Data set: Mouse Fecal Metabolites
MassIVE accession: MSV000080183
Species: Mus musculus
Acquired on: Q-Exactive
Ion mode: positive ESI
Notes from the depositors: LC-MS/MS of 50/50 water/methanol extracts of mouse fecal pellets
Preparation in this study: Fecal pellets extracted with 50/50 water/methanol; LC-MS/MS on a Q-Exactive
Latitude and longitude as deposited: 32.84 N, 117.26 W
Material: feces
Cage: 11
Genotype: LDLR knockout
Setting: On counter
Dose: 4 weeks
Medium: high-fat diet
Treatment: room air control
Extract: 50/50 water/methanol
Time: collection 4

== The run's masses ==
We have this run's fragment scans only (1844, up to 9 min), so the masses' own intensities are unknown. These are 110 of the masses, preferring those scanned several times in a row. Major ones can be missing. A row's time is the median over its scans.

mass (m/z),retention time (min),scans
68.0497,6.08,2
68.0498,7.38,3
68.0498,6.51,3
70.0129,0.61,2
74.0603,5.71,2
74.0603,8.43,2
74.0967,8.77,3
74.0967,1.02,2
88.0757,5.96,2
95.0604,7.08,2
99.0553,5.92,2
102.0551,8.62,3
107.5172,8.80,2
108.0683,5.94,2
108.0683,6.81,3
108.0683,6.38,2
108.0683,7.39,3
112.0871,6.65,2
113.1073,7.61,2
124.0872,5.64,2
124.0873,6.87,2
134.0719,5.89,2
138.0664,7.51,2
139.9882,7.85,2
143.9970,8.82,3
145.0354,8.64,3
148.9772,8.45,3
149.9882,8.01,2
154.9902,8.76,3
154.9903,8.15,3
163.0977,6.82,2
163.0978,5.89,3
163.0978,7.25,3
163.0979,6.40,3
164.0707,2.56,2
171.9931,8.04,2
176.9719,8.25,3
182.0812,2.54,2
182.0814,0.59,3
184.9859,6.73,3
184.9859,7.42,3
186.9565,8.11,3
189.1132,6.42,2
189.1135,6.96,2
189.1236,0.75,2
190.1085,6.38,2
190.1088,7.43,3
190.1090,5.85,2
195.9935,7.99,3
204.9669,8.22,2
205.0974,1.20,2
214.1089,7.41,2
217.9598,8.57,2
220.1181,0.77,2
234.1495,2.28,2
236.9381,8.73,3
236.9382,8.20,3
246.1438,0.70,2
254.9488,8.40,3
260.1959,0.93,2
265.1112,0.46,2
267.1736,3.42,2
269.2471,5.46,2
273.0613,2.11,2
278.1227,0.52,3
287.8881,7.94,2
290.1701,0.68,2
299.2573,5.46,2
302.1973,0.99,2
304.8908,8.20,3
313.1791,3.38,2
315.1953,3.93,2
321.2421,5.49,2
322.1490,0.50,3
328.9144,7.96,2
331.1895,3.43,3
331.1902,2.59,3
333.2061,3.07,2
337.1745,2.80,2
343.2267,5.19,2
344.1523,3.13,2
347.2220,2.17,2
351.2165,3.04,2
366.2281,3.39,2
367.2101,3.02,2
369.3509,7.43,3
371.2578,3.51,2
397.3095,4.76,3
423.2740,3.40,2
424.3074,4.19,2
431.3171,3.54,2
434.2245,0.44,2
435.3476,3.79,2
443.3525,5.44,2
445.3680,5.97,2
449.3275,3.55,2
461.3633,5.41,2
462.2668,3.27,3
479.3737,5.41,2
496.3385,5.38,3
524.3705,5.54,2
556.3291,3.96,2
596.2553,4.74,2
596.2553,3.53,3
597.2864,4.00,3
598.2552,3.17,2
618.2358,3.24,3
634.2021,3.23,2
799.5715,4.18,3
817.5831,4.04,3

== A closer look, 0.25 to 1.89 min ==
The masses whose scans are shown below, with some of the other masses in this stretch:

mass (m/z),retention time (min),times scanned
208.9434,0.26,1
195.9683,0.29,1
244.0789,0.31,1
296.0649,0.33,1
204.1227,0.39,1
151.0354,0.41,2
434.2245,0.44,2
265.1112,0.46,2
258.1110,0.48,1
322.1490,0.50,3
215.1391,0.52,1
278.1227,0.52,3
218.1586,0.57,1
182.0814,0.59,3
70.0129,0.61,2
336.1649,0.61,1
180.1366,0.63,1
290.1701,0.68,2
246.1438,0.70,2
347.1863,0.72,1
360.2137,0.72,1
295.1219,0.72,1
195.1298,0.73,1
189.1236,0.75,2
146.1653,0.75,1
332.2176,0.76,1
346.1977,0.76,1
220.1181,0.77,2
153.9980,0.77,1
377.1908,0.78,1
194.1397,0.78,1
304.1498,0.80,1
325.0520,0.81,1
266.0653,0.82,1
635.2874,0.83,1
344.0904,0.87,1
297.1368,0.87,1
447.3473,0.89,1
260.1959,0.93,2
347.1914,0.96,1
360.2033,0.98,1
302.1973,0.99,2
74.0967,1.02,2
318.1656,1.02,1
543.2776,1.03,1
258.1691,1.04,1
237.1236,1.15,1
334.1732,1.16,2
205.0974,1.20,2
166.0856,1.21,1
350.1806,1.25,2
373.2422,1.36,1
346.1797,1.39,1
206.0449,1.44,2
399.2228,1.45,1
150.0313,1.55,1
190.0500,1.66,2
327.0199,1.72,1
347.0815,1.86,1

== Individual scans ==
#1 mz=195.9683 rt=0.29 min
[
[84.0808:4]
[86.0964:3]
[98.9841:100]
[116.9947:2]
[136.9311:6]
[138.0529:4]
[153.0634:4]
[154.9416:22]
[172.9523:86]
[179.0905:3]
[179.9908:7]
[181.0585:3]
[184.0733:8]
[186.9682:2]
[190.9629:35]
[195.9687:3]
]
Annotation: Reads as inorganic or metal-containing ion. This scan alone may not settle the call. Estimated probability 0.77.

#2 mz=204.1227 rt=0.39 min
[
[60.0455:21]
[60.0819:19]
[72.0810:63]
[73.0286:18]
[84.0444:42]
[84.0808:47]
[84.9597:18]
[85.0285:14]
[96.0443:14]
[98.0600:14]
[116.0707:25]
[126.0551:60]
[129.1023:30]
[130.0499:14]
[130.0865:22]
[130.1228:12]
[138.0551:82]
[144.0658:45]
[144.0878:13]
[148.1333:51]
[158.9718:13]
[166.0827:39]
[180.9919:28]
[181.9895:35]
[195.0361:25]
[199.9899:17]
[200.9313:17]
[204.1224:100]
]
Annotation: Best ion formula, uncertain: C9H18NO4+. Estimated probability 0.78.
Annotated peaks: 204.1224 = precursor | 148.1333 = C7H18NO2+ | 144.0658 = C6H10NO3+ | 138.0551 = C7H8NO2+ | 130.1228 = C7H16NO+ | 130.0865 = C6H12NO2+ | 130.0499 = C5H8NO3+ | 126.0551 = C6H8NO2+ | 116.0707 = C5H10NO2+ | 98.0600 = C5H8NO+ | 96.0443 = C5H6NO+ | 85.0285 = C4H5O2+ | 84.0808 = C5H10N+ | 84.0444 = C4H6NO+ | 73.0286 = C3H5O2+ | 72.0810 = C4H10N+ | 60.0819 = C3H10N+ | 60.0455 = C2H6NO+

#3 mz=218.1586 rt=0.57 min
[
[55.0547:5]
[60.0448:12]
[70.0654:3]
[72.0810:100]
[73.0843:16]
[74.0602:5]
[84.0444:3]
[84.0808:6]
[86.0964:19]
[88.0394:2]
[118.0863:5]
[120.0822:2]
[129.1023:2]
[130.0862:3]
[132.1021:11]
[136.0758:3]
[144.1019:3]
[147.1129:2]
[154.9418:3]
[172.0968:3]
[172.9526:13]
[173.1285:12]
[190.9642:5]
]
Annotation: Ion C10H21N2O3+, likely [M+H]+ of C10H20N2O3; structure open. Estimated probability 0.90. Likely class: Carboxylic acids and derivatives. What was isolated is the M+1 isotope of that ion.

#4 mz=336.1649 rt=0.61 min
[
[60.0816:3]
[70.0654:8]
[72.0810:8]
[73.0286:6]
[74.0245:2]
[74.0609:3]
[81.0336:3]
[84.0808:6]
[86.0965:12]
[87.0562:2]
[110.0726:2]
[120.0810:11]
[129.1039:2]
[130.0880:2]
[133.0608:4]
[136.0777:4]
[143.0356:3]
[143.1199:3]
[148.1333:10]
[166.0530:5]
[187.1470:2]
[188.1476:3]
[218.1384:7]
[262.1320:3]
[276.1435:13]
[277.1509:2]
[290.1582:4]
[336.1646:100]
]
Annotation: Mass differences fit CH2O2 to 290.1582, C2H4O2 to 276.1435. Candidate ion formulas, none certain: C14H26NO8+ 0.75; C18H26NO3S+ 0.14. Under C14H26NO8+: fragment formulas: 290.1582 C13H24NO6+, 276.1435 C12H22NO6+, 218.1384 C10H20NO4+, 148.1333 C7H18NO2+, 120.0810 C8H10N+, 86.0965 C5H12N+, 84.0808 C5H10N+, 81.0336 C5H5O+, 74.0609 C3H8NO+, 74.0245 C2H4NO2+, 73.0286 C3H5O2+, 72.0810 C4H10N+, 70.0654 C4H8N+, 60.0816 C3H10N+.

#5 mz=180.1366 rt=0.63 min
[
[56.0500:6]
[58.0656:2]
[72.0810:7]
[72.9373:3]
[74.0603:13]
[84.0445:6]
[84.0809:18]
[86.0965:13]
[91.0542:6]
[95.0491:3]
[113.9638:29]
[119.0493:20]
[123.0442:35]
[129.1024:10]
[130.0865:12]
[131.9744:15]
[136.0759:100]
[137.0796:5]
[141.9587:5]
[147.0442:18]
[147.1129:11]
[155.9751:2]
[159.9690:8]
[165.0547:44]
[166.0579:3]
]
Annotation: Fragments with one fitting formula: 91.0542 C7H7+, 86.0965 C5H12N+, 84.0809 C5H10N+, 84.0445 C4H6NO+, 74.0603 C3H8NO+, 72.0810 C4H10N+, 56.0500 C3H6N+.

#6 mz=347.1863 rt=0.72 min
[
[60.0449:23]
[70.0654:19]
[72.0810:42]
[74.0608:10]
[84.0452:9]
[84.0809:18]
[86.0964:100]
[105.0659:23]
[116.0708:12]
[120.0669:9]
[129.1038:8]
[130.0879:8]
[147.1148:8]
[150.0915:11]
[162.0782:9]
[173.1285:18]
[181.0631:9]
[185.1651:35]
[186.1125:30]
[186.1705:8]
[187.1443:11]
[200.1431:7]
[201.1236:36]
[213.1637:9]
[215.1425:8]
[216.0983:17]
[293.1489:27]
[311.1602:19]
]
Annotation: Fragments with one fitting formula: 116.0708 C5H10NO2+, 86.0964 C5H12N+, 84.0809 C5H10N+, 84.0452 C4H6NO+, 74.0608 C3H8NO+, 72.0810 C4H10N+, 70.0654 C4H8N+, 60.0449 C2H6NO+.

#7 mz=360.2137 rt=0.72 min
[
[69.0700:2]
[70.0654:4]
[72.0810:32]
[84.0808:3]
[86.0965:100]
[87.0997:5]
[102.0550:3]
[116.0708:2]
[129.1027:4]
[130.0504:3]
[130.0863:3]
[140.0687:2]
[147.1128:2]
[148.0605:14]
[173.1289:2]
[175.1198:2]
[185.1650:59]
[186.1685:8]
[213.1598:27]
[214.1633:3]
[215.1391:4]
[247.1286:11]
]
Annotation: Tentatively Leu-Val-Glu, CC(C)CC(N)C(=O)NC(C(=O)NC(CCC(=O)O)C(=O)O)C(C)C or a related isomer (C16H29N3O6, [M+H]+). Estimated probability 0.51. Likely class: Polypeptides.
Ranked candidates for C16H29N3O6 [M+H]+: 0.08 Leu-Val-Glu, CC(C)CC(N)C(=O)NC(C(=O)NC(CCC(=O)O)C(=O)O)C(C)C | 0.06 Val-Leu-Glu, CC(C)CC(NC(=O)C(N)C(C)C)C(=O)NC(CCC(=O)O)C(=O)O | 0.86 none of these
Annotated peaks: 247.1286 = C10H19N2O5+ | 213.1598 = C11H21N2O2+ | 185.1650 = C10H21N2O+ | 148.0605 = C5H10NO4+ | 86.0965 = C5H12N+ | 72.0810 = C4H10N+

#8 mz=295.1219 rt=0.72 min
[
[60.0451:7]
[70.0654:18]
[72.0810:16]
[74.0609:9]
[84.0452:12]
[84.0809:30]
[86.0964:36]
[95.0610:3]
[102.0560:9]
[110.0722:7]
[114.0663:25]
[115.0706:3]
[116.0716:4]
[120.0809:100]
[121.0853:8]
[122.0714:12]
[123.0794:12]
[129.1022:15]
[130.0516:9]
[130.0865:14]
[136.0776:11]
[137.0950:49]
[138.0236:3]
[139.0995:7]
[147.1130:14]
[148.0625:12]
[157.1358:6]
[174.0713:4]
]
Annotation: Fragments with one fitting formula: 120.0809 C8H10N+, 102.0560 C4H8NO2+, 86.0964 C5H12N+, 84.0809 C5H10N+, 84.0452 C4H6NO+, 74.0609 C3H8NO+, 72.0810 C4H10N+, 70.0654 C4H8N+, 60.0451 C2H6NO+. Candidate ion formulas, none certain: C13H19N4O2S+ 0.18.

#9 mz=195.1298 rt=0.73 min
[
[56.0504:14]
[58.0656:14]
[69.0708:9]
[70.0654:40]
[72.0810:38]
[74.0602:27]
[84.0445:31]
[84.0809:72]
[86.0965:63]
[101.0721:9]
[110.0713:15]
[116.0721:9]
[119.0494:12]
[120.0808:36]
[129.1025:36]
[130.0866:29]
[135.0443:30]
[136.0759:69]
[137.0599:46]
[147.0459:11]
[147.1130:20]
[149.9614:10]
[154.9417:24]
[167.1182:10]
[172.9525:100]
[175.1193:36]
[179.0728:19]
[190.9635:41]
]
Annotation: Fragments with one fitting formula: 58.0656 C3H8N+.

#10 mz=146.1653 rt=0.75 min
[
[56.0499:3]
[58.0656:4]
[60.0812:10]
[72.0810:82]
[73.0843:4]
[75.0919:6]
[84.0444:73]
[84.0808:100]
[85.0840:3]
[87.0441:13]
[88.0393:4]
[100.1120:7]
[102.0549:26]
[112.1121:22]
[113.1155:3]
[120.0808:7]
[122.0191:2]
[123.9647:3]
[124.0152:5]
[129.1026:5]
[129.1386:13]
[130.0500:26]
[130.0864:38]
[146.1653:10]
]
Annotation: The ion is C7H20N3+. Much of the strong signal is not assigned to this ion.

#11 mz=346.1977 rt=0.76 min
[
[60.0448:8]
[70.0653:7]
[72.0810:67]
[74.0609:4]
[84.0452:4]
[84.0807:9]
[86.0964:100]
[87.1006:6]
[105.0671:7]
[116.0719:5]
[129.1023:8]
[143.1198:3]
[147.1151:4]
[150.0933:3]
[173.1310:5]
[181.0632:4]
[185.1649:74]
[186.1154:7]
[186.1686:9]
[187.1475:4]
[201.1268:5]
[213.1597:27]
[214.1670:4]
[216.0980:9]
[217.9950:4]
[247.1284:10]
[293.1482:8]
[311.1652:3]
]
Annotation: Ion C15H28N3O6+, likely [M+H]+ of C15H27N3O6; structure open. Estimated probability 0.99. Likely class: Polypeptides.
Ranked candidates for C15H27N3O6 [M+H]+: 0.11 Val-Leu-Asp, CC(C)CC(NC(=O)C(N)C(C)C)C(=O)NC(CC(=O)O)C(=O)O | 0.05 Val-Ile-Asp, CCC(C)C(NC(=O)C(N)C(C)C)C(=O)NC(CC(=O)O)C(=O)O | 0.03 Leu-Val-Asp, CC(C)CC(N)C(=O)NC(C(=O)NC(CC(=O)O)C(=O)O)C(C)C | 0.81 none of these
Annotated peaks: 293.1482 = C15H21N2O4+ | 247.1284 = C10H19N2O5+ | 216.0980 = C8H14N3O4+ | 213.1597 = C11H21N2O2+ | 201.1268 = C14H17O+ | 185.1649 = C10H21N2O+ | 129.1023 = C6H13N2O+ | 116.0719 = C5H10NO2+ | 105.0671 = C3H9N2O2+ | 86.0964 = C5H12N+ | 84.0807 = C5H10N+ | 72.0810 = C4H10N+ | 70.0653 = C4H8N+ | 60.0448 = C2H6NO+

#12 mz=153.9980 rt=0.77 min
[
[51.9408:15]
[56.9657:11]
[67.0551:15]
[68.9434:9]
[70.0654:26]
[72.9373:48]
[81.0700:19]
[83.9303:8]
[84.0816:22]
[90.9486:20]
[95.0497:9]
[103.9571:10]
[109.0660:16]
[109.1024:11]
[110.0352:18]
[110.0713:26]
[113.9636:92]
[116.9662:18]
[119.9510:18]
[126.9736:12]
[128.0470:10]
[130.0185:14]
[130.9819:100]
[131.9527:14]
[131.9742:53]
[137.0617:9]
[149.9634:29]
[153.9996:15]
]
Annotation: Reads as inorganic or metal-containing ion. Estimated probability 0.80.

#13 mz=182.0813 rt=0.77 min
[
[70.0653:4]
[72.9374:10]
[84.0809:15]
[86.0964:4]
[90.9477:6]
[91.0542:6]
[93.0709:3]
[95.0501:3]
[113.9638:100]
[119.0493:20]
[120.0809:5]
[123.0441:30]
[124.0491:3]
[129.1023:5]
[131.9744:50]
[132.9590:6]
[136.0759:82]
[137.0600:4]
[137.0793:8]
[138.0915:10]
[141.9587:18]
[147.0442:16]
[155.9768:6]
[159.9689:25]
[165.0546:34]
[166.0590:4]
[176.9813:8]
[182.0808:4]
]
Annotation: The ion is C9H12NO3+. Estimated probability 1.00. Likely class: Carboxylic acids and derivatives.
Annotated peaks: 182.0808 = precursor | 165.0546 = C9H9O3+ | 147.0442 = C9H7O2+ | 138.0915 = C8H12NO+ | 137.0600 = C8H9O2+ | 136.0759 = C8H10NO+ | 123.0441 = C7H7O2+ | 120.0809 = C8H10N+ | 119.0493 = C8H7O+ | 91.0542 = C7H7+ | 84.0809 = C5H10N+ | 70.0653 = C4H8N+

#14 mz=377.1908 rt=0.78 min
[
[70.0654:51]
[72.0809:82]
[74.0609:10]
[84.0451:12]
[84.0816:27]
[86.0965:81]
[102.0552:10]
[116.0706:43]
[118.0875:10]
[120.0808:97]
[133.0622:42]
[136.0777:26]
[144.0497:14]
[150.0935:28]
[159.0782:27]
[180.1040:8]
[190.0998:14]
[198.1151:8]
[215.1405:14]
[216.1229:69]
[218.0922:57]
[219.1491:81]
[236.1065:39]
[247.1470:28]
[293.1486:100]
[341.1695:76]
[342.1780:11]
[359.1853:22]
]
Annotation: Best ion formula, uncertain: C16H29N2O8+. This scan alone may not settle the call. Estimated probability 0.72.
Annotated peaks: 342.1780 = C16H26N2O6+• | 341.1695 = C16H25N2O6+ | 293.1486 = C15H21N2O4+ | 219.1491 = C13H19N2O+ | 218.0922 = C13H14O3+• | 216.1229 = C10H18NO4+ | 215.1405 = C10H19N2O3+ | 190.0998 = C12H14O2+• | 120.0808 = C8H10N+ | 118.0875 = C5H12NO2+ | 116.0706 = C5H10NO2+ | 102.0552 = C4H8NO2+ | 86.0965 = C5H12N+ | 84.0816 = C5H10N+ | 84.0451 = C4H6NO+ | 74.0609 = C3H8NO+ | 72.0809 = C4H10N+ | 70.0654 = C4H8N+

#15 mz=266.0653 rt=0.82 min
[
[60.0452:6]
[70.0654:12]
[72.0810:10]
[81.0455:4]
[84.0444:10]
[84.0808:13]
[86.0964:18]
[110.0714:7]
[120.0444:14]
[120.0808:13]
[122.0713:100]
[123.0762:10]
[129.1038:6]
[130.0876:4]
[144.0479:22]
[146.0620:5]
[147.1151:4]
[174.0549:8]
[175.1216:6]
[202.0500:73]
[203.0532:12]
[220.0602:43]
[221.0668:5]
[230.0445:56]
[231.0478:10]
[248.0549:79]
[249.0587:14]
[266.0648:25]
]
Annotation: Ion C12H12NO6+, likely [M+H]+ of C12H11NO6; structure open. Estimated probability 0.71.
Annotated peaks: 266.0648 = precursor | 248.0549 = C12H10NO5+ | 230.0445 = C12H8NO4+ | 220.0602 = C11H10NO4+ | 202.0500 = C11H8NO3+ | 174.0549 = C10H8NO2+ | 120.0808 = C8H10N+ | 120.0444 = C7H6NO+ | 84.0444 = C4H6NO+ | 70.0654 = C4H8N+ | 60.0452 = C2H6NO+

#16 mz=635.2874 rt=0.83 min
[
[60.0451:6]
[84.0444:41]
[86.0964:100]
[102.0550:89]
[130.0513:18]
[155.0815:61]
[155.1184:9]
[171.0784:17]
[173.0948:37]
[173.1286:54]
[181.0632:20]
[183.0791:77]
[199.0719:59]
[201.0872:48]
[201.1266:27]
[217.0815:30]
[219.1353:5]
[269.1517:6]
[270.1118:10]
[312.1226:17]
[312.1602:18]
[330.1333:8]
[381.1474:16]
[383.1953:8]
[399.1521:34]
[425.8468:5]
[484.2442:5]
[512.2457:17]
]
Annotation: Fragments with one fitting formula: 102.0550 C4H8NO2+, 86.0964 C5H12N+, 84.0444 C4H6NO+, 60.0451 C2H6NO+.

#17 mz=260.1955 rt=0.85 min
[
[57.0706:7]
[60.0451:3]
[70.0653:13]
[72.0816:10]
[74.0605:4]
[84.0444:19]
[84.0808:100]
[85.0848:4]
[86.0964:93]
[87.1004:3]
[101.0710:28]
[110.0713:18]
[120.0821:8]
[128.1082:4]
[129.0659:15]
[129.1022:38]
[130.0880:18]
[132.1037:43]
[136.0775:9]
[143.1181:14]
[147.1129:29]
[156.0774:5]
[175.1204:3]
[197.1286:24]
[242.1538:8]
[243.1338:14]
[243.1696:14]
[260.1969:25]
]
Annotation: Likely H-Lys-Leu-OH, CC(C)CC(NC(=O)C(N)CCCCN)C(=O)O or a close isomer (C12H25N3O3, [M+H]+). Estimated probability 0.77. Likely class: Carboxylic acids and derivatives.
Ranked candidates for C12H25N3O3 [M+H]+: 0.15 H-Lys-Leu-OH, CC(C)CC(NC(=O)C(N)CCCCN)C(=O)O | 0.05 Lysyl-Isoleucine, CCC(C)C(NC(=O)C(N)CCCCN)C(=O)O | 0.80 none of these
Annotated peaks: 260.1969 = precursor | 243.1696 = C12H23N2O3+ | 197.1286 = C10H17N2O2+ | 147.1129 = C6H15N2O2+ | 143.1181 = C7H15N2O+ | 129.1022 = C6H13N2O+ | 129.0659 = C5H9N2O2+ | 128.1082 = C7H14NO+ | 110.0713 = C5H8N3+ | 101.0710 = C4H9N2O+ | 86.0964 = C5H12N+ | 84.0808 = C5H10N+ | 84.0444 = C4H6NO+ | 72.0816 = C4H10N+ | 70.0653 = C4H8N+ | 57.0706 = C4H9+

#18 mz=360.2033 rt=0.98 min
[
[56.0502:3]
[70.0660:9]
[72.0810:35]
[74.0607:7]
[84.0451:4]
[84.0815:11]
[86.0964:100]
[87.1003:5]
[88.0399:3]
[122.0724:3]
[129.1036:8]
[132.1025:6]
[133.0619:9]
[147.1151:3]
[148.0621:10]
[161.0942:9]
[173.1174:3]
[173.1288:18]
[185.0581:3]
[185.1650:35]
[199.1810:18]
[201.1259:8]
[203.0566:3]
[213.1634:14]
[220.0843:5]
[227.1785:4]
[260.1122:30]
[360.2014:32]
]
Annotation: Fragments with one fitting formula: 132.1025 C6H14NO2+, 86.0964 C5H12N+, 84.0815 C5H10N+, 74.0607 C3H8NO+, 72.0810 C4H10N+, 70.0660 C4H8N+.

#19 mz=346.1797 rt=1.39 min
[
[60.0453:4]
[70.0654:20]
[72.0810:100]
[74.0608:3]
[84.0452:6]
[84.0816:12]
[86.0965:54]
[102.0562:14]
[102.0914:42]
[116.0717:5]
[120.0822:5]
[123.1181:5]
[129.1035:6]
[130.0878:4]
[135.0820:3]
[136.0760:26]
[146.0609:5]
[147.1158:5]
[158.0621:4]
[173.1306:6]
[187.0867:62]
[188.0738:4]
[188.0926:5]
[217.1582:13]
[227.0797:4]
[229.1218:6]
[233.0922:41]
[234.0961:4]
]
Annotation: Fragments with one fitting formula: 116.0717 C5H10NO2+, 102.0562 C4H8NO2+, 86.0965 C5H12N+, 84.0816 C5H10N+, 84.0452 C4H6NO+, 72.0810 C4H10N+, 70.0654 C4H8N+. Candidate ion formulas, none certain: C15H28N3O4S+ 0.10.

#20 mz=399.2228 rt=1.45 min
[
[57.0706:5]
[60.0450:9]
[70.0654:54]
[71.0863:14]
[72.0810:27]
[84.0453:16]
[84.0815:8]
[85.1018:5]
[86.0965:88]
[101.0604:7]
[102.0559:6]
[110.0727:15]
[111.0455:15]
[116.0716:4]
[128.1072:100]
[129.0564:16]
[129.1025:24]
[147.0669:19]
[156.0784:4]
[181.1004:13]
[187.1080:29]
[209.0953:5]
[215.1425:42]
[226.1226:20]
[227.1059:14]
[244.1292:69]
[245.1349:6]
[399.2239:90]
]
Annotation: Ion C18H31N4O6+, likely [M+H]+ of C18H30N4O6; structure open. Estimated probability 0.74.
Annotated peaks: 399.2239 = precursor | 244.1292 = C10H18N3O4+ | 227.1059 = C15H15O2+ | 226.1226 = C15H16NO+ | 215.1425 = C15H19O+ | 209.0953 = C15H13O+ | 187.1080 = C8H15N2O3+ | 181.1004 = C14H13+ | 147.0669 = C7H7N4+ | 129.1025 = C6H13N2O+ | 129.0564 = C9H7N+• | 128.1072 = C7H14NO+ | 116.0716 = C5H10NO2+ | 102.0559 = C4H8NO2+ | 101.0604 = C5H9O2+ | 86.0965 = C5H12N+ | 85.1018 = C6H13+ | 84.0815 = C5H10N+ | 84.0453 = C4H6NO+ | 72.0810 = C4H10N+ | 71.0863 = C5H11+ | 70.0654 = C4H8N+ | 60.0450 = C2H6NO+ | 57.0706 = C4H9+

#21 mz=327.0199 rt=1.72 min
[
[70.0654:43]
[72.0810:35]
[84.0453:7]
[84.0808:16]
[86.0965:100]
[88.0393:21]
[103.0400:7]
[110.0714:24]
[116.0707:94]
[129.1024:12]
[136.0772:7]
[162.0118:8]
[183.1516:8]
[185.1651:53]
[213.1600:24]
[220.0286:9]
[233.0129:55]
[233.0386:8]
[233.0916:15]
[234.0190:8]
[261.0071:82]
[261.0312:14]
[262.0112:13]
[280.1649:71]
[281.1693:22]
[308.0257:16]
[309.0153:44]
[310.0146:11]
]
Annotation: Best ion formula, uncertain: C11H11N4O4S2+. This scan alone may not settle the call.

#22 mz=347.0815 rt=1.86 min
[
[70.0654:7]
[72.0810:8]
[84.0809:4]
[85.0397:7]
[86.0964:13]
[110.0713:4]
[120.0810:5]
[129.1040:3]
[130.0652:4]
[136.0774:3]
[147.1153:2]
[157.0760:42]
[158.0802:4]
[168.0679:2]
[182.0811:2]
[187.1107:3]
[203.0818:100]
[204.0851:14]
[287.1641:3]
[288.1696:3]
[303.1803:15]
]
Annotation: Fragments with one fitting formula: 157.0760 C10H9N2+, 86.0964 C5H12N+, 85.0397 C3H5N2O+, 72.0810 C4H10N+, 70.0654 C4H8N+. Candidate ion formulas, none certain: C15H15N4O4S+ 0.16.

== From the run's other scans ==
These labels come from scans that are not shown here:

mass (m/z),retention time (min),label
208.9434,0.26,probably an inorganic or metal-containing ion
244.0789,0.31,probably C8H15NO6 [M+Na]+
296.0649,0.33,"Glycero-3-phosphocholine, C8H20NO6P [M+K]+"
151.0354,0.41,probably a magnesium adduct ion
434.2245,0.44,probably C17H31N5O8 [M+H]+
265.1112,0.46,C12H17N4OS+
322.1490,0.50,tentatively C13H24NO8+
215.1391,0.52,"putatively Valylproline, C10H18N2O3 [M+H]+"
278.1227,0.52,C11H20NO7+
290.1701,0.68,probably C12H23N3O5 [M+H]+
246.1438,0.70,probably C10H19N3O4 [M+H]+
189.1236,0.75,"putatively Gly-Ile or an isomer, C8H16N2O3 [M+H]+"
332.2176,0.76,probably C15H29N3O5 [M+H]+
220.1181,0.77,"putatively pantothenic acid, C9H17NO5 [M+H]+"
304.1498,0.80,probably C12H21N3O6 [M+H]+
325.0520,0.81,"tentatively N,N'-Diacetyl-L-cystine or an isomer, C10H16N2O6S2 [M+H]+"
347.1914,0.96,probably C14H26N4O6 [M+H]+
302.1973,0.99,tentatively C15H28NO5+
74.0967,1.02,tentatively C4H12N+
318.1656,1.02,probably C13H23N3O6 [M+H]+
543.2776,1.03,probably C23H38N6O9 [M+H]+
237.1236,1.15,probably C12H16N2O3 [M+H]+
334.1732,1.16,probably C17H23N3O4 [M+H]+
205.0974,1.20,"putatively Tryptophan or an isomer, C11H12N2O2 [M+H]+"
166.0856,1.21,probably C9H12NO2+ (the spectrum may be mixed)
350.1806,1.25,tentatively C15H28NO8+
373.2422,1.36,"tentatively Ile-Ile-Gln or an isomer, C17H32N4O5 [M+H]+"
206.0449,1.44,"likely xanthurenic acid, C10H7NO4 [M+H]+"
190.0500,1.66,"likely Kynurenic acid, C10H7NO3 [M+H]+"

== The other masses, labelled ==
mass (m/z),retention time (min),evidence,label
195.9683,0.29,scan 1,probably an inorganic or metal-containing ion
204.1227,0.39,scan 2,tentatively C9H18NO4+
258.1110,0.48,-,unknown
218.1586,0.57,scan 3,perhaps an isotope peak of C10H21N2O3+
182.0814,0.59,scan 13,C9H12NO3+
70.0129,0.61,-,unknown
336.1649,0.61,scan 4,unknown
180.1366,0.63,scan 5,unknown
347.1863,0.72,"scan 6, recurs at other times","unknown (perhaps background, or a peak's tail)"
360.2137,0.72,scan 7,"tentatively Leu-Val-Glu or an isomer, C16H29N3O6 [M+H]+"
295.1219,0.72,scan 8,unknown
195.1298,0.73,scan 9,unknown
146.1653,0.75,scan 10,probably C7H20N3+ (the spectrum may be mixed)
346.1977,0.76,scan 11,probably C15H27N3O6 [M+H]+
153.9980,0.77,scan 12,probably an inorganic or metal-containing ion
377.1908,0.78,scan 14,tentatively C16H29N2O8+
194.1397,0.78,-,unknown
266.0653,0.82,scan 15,probably C12H11NO6 [M+H]+
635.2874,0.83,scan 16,unknown
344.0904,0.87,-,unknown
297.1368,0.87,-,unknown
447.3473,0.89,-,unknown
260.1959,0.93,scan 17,"likely H-Lys-Leu-OH or an isomer, C12H25N3O3 [M+H]+"
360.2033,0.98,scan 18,unknown
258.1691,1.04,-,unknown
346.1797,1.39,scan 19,unknown
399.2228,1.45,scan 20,probably C18H30N4O6 [M+H]+
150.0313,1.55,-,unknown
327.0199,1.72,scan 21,tentatively C11H11N4O4S2+
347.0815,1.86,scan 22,unknown